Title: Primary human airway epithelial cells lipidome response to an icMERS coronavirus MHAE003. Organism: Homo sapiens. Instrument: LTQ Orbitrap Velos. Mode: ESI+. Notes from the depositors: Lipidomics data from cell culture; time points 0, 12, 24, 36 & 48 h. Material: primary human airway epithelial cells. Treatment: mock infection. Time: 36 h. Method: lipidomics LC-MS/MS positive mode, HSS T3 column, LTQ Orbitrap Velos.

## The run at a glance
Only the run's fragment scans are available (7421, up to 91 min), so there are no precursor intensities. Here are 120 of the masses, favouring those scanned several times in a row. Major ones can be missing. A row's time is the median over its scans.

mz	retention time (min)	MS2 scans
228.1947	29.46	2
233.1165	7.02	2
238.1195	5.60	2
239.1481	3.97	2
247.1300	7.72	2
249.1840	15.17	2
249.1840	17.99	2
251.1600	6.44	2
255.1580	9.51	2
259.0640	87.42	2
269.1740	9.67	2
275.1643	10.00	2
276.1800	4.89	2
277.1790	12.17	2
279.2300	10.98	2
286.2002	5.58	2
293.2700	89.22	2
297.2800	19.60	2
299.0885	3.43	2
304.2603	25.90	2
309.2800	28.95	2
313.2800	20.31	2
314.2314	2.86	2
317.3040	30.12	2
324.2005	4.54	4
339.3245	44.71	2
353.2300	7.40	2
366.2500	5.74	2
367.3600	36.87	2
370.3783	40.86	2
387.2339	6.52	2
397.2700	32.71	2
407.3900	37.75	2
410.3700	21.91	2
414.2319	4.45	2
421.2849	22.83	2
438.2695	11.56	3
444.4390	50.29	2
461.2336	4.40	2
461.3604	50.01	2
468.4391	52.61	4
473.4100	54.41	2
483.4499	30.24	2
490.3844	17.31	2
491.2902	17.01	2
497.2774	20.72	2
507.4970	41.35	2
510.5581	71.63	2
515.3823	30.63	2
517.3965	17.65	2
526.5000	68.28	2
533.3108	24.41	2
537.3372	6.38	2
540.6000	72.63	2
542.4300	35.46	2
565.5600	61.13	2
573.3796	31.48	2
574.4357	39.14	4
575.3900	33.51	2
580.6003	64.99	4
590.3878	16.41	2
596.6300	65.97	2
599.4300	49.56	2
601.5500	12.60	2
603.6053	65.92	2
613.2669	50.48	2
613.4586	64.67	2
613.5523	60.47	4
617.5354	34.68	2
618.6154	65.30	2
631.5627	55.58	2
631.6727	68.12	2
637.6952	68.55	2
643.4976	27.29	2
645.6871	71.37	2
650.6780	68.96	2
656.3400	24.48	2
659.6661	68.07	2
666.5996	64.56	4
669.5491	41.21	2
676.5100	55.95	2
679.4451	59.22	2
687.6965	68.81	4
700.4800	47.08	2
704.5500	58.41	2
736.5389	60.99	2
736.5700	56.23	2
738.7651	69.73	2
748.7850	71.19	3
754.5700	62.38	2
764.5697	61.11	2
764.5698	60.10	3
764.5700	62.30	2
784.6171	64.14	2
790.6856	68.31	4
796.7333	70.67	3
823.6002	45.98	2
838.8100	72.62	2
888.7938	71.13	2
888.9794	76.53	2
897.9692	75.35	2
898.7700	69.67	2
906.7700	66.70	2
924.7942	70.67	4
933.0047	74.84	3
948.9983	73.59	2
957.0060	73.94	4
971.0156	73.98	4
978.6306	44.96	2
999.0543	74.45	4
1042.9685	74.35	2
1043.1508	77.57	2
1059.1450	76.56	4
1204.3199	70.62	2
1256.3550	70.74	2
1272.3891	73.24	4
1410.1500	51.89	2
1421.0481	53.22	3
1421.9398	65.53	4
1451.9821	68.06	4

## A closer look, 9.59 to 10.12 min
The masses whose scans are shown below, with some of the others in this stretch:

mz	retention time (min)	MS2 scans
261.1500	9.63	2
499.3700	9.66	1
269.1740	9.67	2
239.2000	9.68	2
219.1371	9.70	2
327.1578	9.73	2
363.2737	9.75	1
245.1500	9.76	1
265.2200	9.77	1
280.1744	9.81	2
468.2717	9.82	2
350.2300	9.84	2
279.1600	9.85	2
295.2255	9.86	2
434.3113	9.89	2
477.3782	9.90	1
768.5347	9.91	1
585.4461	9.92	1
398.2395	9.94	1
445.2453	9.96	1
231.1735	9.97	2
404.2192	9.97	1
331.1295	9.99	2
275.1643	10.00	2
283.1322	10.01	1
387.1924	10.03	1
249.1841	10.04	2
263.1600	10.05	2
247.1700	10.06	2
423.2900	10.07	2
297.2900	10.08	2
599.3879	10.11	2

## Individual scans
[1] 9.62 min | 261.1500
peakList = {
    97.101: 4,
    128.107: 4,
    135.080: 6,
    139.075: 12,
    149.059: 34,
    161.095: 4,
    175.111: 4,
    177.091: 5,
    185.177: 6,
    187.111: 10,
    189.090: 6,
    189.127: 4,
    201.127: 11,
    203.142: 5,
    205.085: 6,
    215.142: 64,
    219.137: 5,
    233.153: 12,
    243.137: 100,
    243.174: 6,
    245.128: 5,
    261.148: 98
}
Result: Likely calcium adduct ion: CaC13H23N3+.

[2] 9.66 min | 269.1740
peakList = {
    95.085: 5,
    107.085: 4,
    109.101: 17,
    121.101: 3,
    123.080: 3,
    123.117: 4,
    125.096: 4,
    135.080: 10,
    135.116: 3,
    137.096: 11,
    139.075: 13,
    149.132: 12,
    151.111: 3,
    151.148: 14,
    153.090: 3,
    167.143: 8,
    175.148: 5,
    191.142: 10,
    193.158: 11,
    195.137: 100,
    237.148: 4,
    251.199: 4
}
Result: Ion C15H25O4+, likely [M+H]+ of C15H24O4; structure open.
Assigned peaks:
m/z 95.085 C7H11+ (C8H14O4 lost)
m/z 107.085 C8H11+ (C7H14O4 lost)
m/z 109.101 C8H13+ (C7H12O4 lost)
m/z 125.096 C8H13O+ (C7H12O3 lost)
m/z 135.080 C9H11O+ (C6H14O3 lost)
m/z 137.096 C9H13O+ (C6H12O3 lost)
m/z 139.075 C8H11O2+ (C7H14O2 lost)
m/z 149.132 C11H17+ (C4H8O4 lost)
m/z 151.148 C11H19+ (C4H6O4 lost)
m/z 167.143 C11H19O+ (C4H6O3 lost)
m/z 175.148 C13H19+ (C2H6O4 lost)
m/z 191.142 C13H19O+ (C2H6O3 lost)
m/z 193.158 C13H21O+ (C2H4O3 lost)
m/z 195.137 C12H19O2+ (C3H6O2 lost)

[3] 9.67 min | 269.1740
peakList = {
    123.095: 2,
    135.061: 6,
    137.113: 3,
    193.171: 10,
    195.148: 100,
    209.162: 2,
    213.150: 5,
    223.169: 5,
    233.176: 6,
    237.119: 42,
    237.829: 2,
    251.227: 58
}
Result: Ion formula C15H25O4+; adduct and structure open. A better scan would help confirm this. Some main peaks are unassigned, so the spectrum may be mixed.

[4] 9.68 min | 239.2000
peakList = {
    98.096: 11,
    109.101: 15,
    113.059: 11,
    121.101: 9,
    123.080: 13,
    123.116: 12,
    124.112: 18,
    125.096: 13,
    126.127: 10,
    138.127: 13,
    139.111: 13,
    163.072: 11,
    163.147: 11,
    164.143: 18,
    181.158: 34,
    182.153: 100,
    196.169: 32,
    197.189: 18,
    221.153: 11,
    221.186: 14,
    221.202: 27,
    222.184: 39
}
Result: Ion C15H27O2+, likely [M+H]+ of C15H26O2; structure open.

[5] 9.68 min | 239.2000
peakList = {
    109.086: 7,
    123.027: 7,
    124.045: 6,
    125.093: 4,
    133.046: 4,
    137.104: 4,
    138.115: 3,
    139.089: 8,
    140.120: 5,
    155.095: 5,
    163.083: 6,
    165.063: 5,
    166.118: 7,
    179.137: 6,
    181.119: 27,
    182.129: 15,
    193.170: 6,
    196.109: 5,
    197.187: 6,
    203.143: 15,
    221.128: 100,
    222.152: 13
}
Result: Best ion formula, uncertain: C15H27O2+. A better scan would help confirm this. Some main peaks are unassigned, so the spectrum may be mixed.

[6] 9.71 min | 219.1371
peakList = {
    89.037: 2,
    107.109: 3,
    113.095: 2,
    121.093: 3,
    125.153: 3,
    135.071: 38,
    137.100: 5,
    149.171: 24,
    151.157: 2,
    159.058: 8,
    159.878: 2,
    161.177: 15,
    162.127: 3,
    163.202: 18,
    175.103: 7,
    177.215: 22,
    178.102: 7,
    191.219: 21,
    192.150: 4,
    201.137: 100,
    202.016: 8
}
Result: Ion formula C14H19O2+; adduct and structure open. A better scan would help confirm this. Some main peaks are unassigned, so the spectrum may be mixed.

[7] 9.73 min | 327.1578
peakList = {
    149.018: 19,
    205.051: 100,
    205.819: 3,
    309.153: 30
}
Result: Ion formula C20H23O4+; adduct and structure open. A better scan would help confirm this.

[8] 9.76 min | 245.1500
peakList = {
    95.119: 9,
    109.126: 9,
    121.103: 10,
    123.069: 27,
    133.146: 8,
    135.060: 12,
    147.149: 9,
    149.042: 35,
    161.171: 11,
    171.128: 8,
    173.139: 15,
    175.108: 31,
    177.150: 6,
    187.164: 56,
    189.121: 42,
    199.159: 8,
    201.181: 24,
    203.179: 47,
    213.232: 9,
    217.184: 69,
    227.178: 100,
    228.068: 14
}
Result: Best ion formula, uncertain: C14H22NaO2+. This ion alone may not settle the call. Some main peaks are unassigned, so the spectrum may be mixed.

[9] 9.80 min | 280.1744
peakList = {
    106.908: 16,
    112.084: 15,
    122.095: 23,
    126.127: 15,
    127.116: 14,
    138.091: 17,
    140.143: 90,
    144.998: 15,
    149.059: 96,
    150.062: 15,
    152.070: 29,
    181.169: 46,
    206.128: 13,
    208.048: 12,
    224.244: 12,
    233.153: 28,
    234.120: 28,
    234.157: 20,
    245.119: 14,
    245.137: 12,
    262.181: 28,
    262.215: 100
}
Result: Precursor loses H2O + NH3 to 245.137. Small ions: 140.143 C9H18N+, 138.091 C8H12NO+, 126.127 C8H16N+.

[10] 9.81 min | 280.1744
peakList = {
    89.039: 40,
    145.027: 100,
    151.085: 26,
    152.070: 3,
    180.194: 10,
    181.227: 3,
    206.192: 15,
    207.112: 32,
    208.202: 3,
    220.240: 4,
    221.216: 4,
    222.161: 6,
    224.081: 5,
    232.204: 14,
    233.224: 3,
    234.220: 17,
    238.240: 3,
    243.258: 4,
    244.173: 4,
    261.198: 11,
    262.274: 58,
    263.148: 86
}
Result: Precursor loses NH3 to 263.148. Small ions: 89.039 C7H5+.

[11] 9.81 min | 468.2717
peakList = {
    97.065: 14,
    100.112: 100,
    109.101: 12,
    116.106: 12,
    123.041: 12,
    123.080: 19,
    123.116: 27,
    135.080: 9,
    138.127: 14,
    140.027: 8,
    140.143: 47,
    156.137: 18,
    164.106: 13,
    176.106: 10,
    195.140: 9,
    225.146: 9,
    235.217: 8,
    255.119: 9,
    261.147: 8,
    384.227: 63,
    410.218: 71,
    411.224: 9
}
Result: Small ions: 140.143 C9H18N+, 138.127 C9H16N+, 123.116 C9H15+, 109.101 C8H13+, 100.112 C6H14N+.

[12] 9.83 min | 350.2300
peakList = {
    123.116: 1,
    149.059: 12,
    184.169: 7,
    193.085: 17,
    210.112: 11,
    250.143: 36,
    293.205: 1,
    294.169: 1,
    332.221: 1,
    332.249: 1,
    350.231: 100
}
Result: Ion C20H32NO4+, likely [M+H]+ of C20H31NO4; structure open.
Assigned peaks:
m/z 149.059 C9H9O2+
m/z 184.169 C11H22NO+ (C9H10O3 lost)
m/z 193.085 C11H13O3+ (C9H19NO lost)
m/z 210.112 C11H16NO3+ (C9H16O lost)
m/z 250.143 C14H20NO3+ (C6H12O lost)
m/z 294.169 C16H24NO4+ (C4H8 lost)
m/z 350.231 C20H32NO4+ precursor
Chance of each structure for C20H31NO4 [M+H]+:
CC(=O)c1ccc(OCC(O)CN2C(C)(C)CC(O)CC2(C)C)cc1: 0.15
CC(=O)c1ccccc1OCC(O)CN1C(C)(C)CC(O)CC1(C)C: 0.05
none of these: 0.80

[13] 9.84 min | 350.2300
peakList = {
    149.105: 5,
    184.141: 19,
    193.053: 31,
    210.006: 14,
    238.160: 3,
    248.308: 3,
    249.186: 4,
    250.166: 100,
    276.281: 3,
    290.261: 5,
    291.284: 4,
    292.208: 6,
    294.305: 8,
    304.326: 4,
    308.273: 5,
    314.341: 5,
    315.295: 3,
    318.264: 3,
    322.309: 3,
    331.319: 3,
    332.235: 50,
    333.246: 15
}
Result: Best ion formula, uncertain: C20H32NO4+. A better scan would help confirm this. Some main peaks are unassigned, so the spectrum may be mixed.

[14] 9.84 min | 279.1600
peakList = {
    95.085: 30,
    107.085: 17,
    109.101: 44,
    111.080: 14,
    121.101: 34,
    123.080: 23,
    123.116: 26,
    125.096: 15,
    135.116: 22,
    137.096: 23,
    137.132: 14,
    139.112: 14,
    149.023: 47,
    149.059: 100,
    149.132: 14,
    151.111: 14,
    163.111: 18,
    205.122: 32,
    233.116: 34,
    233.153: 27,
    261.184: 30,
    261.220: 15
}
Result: Formula candidates: C13H27O4S+, score 0.12. Small ions: 149.132 C11H17+, 137.132 C10H17+, 135.116 C10H15+, 123.116 C9H15+, 121.101 C9H13+, 109.101 C8H13+, 107.085 C8H11+, 95.085 C7H11+.

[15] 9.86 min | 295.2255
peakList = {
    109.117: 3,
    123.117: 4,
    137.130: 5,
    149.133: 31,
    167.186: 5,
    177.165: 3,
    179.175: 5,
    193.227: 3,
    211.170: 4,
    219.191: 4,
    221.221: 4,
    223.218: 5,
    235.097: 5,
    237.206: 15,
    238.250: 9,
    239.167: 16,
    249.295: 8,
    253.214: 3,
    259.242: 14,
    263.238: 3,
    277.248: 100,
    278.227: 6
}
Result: Best ion formula, uncertain: C18H31O3+. Some main peaks are unassigned, so the spectrum may be mixed.

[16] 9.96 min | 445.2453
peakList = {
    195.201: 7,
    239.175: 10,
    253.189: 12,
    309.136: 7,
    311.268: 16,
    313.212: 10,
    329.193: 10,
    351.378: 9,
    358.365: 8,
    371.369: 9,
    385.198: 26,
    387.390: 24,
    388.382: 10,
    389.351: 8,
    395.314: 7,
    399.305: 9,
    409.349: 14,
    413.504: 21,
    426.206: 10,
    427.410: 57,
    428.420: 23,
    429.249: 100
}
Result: Reads as siloxane background ion. A better scan would help confirm this.

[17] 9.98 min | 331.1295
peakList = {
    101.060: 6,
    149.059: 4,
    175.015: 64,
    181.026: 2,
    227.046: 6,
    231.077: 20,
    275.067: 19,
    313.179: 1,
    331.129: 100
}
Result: Best ion formula, uncertain: C15H24O6P+.
Assigned peaks:
m/z 101.060 C5H9O2+
m/z 149.059 C9H9O2+ (C6H15O4P lost)
m/z 175.015 C6H8O4P+ (C9H16O2 lost)
m/z 227.046 C10H12O4P+ (C5H12O2 lost)
m/z 231.077 C10H16O4P+ (C5H8O2 lost)
m/z 275.067 C11H16O6P+ (C4H8 lost)
m/z 331.129 C15H24O6P+ precursor
Chance of each structure for C15H23O6P [M+H]+:
CCCCOP(=O)(OCC1(CO)COC1)Oc1ccccc1 (in silico): 0.15
none of these: 0.85

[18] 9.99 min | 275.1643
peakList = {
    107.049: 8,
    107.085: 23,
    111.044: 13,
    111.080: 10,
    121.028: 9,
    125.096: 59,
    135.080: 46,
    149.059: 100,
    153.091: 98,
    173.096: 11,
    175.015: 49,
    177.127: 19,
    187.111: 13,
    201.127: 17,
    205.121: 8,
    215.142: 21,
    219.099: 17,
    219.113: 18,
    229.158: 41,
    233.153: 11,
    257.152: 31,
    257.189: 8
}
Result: Ion C17H23O3+, likely [M+H]+ of C17H22O3; structure open.
Assigned peaks:
m/z 107.049 C7H7O+ (C10H16O2 lost)
m/z 107.085 C8H11+ (C9H12O3 lost)
m/z 111.044 C6H7O2+ (C11H16O lost)
m/z 111.080 C7H11O+ (C10H12O2 lost)
m/z 121.028 C7H5O2+ (C10H18O lost)
m/z 125.096 C8H13O+ (C9H10O2 lost)
m/z 135.080 C9H11O+ (C8H12O2 lost)
m/z 149.059 C9H9O2+ (C8H14O lost)
m/z 153.091 C9H13O2+ (C8H10O lost)
m/z 173.096 C12H13O+ (C5H10O2 lost)
m/z 177.127 C12H17O+ (C5H6O2 lost)
m/z 187.111 C13H15O+ (C4H8O2 lost)
m/z 201.127 C14H17O+ (C3H6O2 lost)
m/z 205.121 C13H17O2+ (C4H6O lost)
m/z 215.142 C15H19O+ (C2H4O2 lost)
m/z 229.158 C16H21O+ (CH2O2 lost)
m/z 233.153 C15H21O2+ (C2H2O lost)
m/z 257.152 C17H21O2+ (H2O lost)

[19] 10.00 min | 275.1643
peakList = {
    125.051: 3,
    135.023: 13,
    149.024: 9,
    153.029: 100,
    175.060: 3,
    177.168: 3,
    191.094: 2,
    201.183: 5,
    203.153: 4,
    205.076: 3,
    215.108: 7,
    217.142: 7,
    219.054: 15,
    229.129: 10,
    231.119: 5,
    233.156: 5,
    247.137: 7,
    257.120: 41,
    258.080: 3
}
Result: Ion formula C17H23O3+; adduct and structure open. A better scan would help confirm this. Some main peaks are unassigned, so the spectrum may be mixed.

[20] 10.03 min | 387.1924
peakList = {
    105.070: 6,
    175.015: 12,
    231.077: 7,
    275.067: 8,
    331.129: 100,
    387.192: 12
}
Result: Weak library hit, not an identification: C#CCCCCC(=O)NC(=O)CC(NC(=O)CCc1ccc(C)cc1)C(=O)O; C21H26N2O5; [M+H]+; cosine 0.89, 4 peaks. Formula candidates: C19H32O6P+, score 0.15. Precursor loses C4H8 to 331.129. Small ions: 105.070 C8H9+.

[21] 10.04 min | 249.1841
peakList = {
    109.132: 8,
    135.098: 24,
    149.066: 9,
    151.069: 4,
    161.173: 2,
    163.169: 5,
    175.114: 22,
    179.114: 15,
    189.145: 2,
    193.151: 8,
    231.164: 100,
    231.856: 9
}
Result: Ion formula C16H25O2+; adduct and structure open. A better scan would help confirm this. Some main peaks are unassigned, so the spectrum may be mixed.

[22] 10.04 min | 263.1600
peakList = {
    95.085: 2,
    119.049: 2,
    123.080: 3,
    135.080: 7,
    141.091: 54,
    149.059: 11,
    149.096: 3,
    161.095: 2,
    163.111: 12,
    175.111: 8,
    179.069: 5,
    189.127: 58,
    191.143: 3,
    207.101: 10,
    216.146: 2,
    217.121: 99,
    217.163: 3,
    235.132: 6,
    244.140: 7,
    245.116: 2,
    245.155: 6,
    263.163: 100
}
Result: Ion C16H23O3+, likely [M+H]+ of C16H22O3; structure open.
Assigned peaks:
m/z 135.080 C9H11O+ (C7H12O2 lost)
m/z 141.091 C8H13O2+ (C8H10O lost)
m/z 149.059 C9H9O2+ (C7H14O lost)
m/z 163.111 C11H15O+ (C5H8O2 lost)
m/z 175.111 C12H15O+ (C4H8O2 lost)
m/z 179.069 C10H11O3+ (C6H12 lost)
m/z 189.127 C13H17O+ (C3H6O2 lost)
m/z 207.101 C12H15O3+ (C4H8 lost)
m/z 217.121 C14H17O2+ (C2H6O lost)
m/z 235.132 C14H19O3+ (C2H4 lost)
m/z 263.163 C16H23O3+ precursor

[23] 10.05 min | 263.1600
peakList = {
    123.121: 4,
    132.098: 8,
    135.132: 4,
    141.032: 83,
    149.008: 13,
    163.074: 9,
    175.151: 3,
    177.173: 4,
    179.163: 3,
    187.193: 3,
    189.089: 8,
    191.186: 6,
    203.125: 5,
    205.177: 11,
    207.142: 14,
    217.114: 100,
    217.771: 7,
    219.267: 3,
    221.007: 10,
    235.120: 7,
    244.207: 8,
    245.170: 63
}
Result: Ion formula C14H24NaO3+; adduct and structure open. This ion alone may not settle the call. Some main peaks are unassigned, so the spectrum may be mixed.

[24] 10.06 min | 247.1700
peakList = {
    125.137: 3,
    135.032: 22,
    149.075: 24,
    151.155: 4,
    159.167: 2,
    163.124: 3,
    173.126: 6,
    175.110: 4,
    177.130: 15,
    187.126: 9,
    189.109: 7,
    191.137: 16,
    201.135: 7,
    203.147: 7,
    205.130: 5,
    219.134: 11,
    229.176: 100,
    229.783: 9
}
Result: Ion formula C16H23O2+; adduct and structure open. A better scan would help confirm this. Some main peaks are unassigned, so the spectrum may be mixed.

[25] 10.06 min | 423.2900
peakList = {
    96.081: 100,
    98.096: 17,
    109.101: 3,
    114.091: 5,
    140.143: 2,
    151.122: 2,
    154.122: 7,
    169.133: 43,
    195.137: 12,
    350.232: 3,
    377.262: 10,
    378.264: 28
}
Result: Small ions: 98.096 C6H12N+, 96.081 C6H10N+.

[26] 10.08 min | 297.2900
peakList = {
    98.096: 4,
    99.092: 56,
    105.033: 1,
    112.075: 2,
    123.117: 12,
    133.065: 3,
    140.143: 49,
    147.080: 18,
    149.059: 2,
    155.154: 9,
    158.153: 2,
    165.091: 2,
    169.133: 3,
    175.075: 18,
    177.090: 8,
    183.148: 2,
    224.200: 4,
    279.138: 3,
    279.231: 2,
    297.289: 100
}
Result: Ion C18H37N2O+, likely [M+H]+ of C18H36N2O; structure open.
Assigned peaks:
m/z 98.096 C6H12N+ (C12H25NO lost)
m/z 99.092 C5H11N2+ (C13H26O lost)
m/z 112.075 C6H10NO+ (C12H27N lost)
m/z 123.117 C9H15+ (C9H22N2O lost)
m/z 140.143 C9H18N+ (C9H19NO lost)
m/z 155.154 C9H19N2+ (C9H18O lost)
m/z 169.133 C9H17N2O+ (C9H20 lost)
m/z 224.200 C14H26NO+ (C4H11N lost)
m/z 297.289 C18H37N2O+ precursor
Chance of each structure for C18H36N2O [M+H]+:
N-(2,2,6,6-tetramethylpiperidin-4-yl)nonanamide, CCCCCCCCC(=O)NC1CC(C)(C)NC(C)(C)C1: 0.16
CC1(C)CC(OC2CC(C)(C)NC(C)(C)C2)CC(C)(C)N1: 0.14
CC1(C)CCCC(C)(C)N1N1C(C)(C)CC(O)CC1(C)C: 0.10
none of these: 0.60

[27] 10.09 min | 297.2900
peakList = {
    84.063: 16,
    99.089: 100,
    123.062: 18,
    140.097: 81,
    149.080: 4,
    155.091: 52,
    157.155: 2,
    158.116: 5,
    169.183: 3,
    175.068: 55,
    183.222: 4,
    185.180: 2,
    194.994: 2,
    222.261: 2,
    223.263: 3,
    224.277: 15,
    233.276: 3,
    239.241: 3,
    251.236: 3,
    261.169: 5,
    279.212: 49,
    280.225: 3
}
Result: Ion formula C18H37N2O+; adduct and structure open. A better scan would help confirm this. Some main peaks are unassigned, so the spectrum may be mixed.

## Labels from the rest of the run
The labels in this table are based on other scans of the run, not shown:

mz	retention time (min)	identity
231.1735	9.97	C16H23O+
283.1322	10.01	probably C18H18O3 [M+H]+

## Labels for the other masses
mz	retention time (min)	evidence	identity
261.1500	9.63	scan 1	probably a calcium adduct ion
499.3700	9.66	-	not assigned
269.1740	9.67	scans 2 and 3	probably C15H24O4 [M+H]+
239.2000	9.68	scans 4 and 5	probably C15H26O2 [M+H]+
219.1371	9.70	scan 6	probably C14H19O2+ (the spectrum may be mixed)
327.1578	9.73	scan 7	probably C20H23O4+
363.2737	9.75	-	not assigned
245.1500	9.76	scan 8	tentatively C14H22NaO2+ (the spectrum may be mixed)
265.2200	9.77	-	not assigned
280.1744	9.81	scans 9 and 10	not assigned
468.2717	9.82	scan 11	not assigned
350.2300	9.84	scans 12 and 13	probably C20H31NO4 [M+H]+
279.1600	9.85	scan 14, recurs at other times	not assigned (perhaps background, or a peak's tail)
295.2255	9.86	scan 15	tentatively C18H31O3+ (the spectrum may be mixed)
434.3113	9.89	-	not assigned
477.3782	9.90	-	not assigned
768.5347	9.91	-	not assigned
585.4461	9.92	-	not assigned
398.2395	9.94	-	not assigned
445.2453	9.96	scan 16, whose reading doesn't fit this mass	not assigned
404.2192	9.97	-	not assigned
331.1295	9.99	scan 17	tentatively C15H24O6P+
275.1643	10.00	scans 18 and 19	probably C17H22O3 [M+H]+
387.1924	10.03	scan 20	not assigned
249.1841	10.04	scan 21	probably C16H25O2+ (the spectrum may be mixed)
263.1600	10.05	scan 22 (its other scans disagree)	probably C16H22O3 [M+H]+
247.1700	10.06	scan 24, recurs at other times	probably C16H23O2+ (the spectrum may be mixed) (perhaps background, or a peak's tail)
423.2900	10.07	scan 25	not assigned
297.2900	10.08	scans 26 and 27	probably C18H36N2O [M+H]+
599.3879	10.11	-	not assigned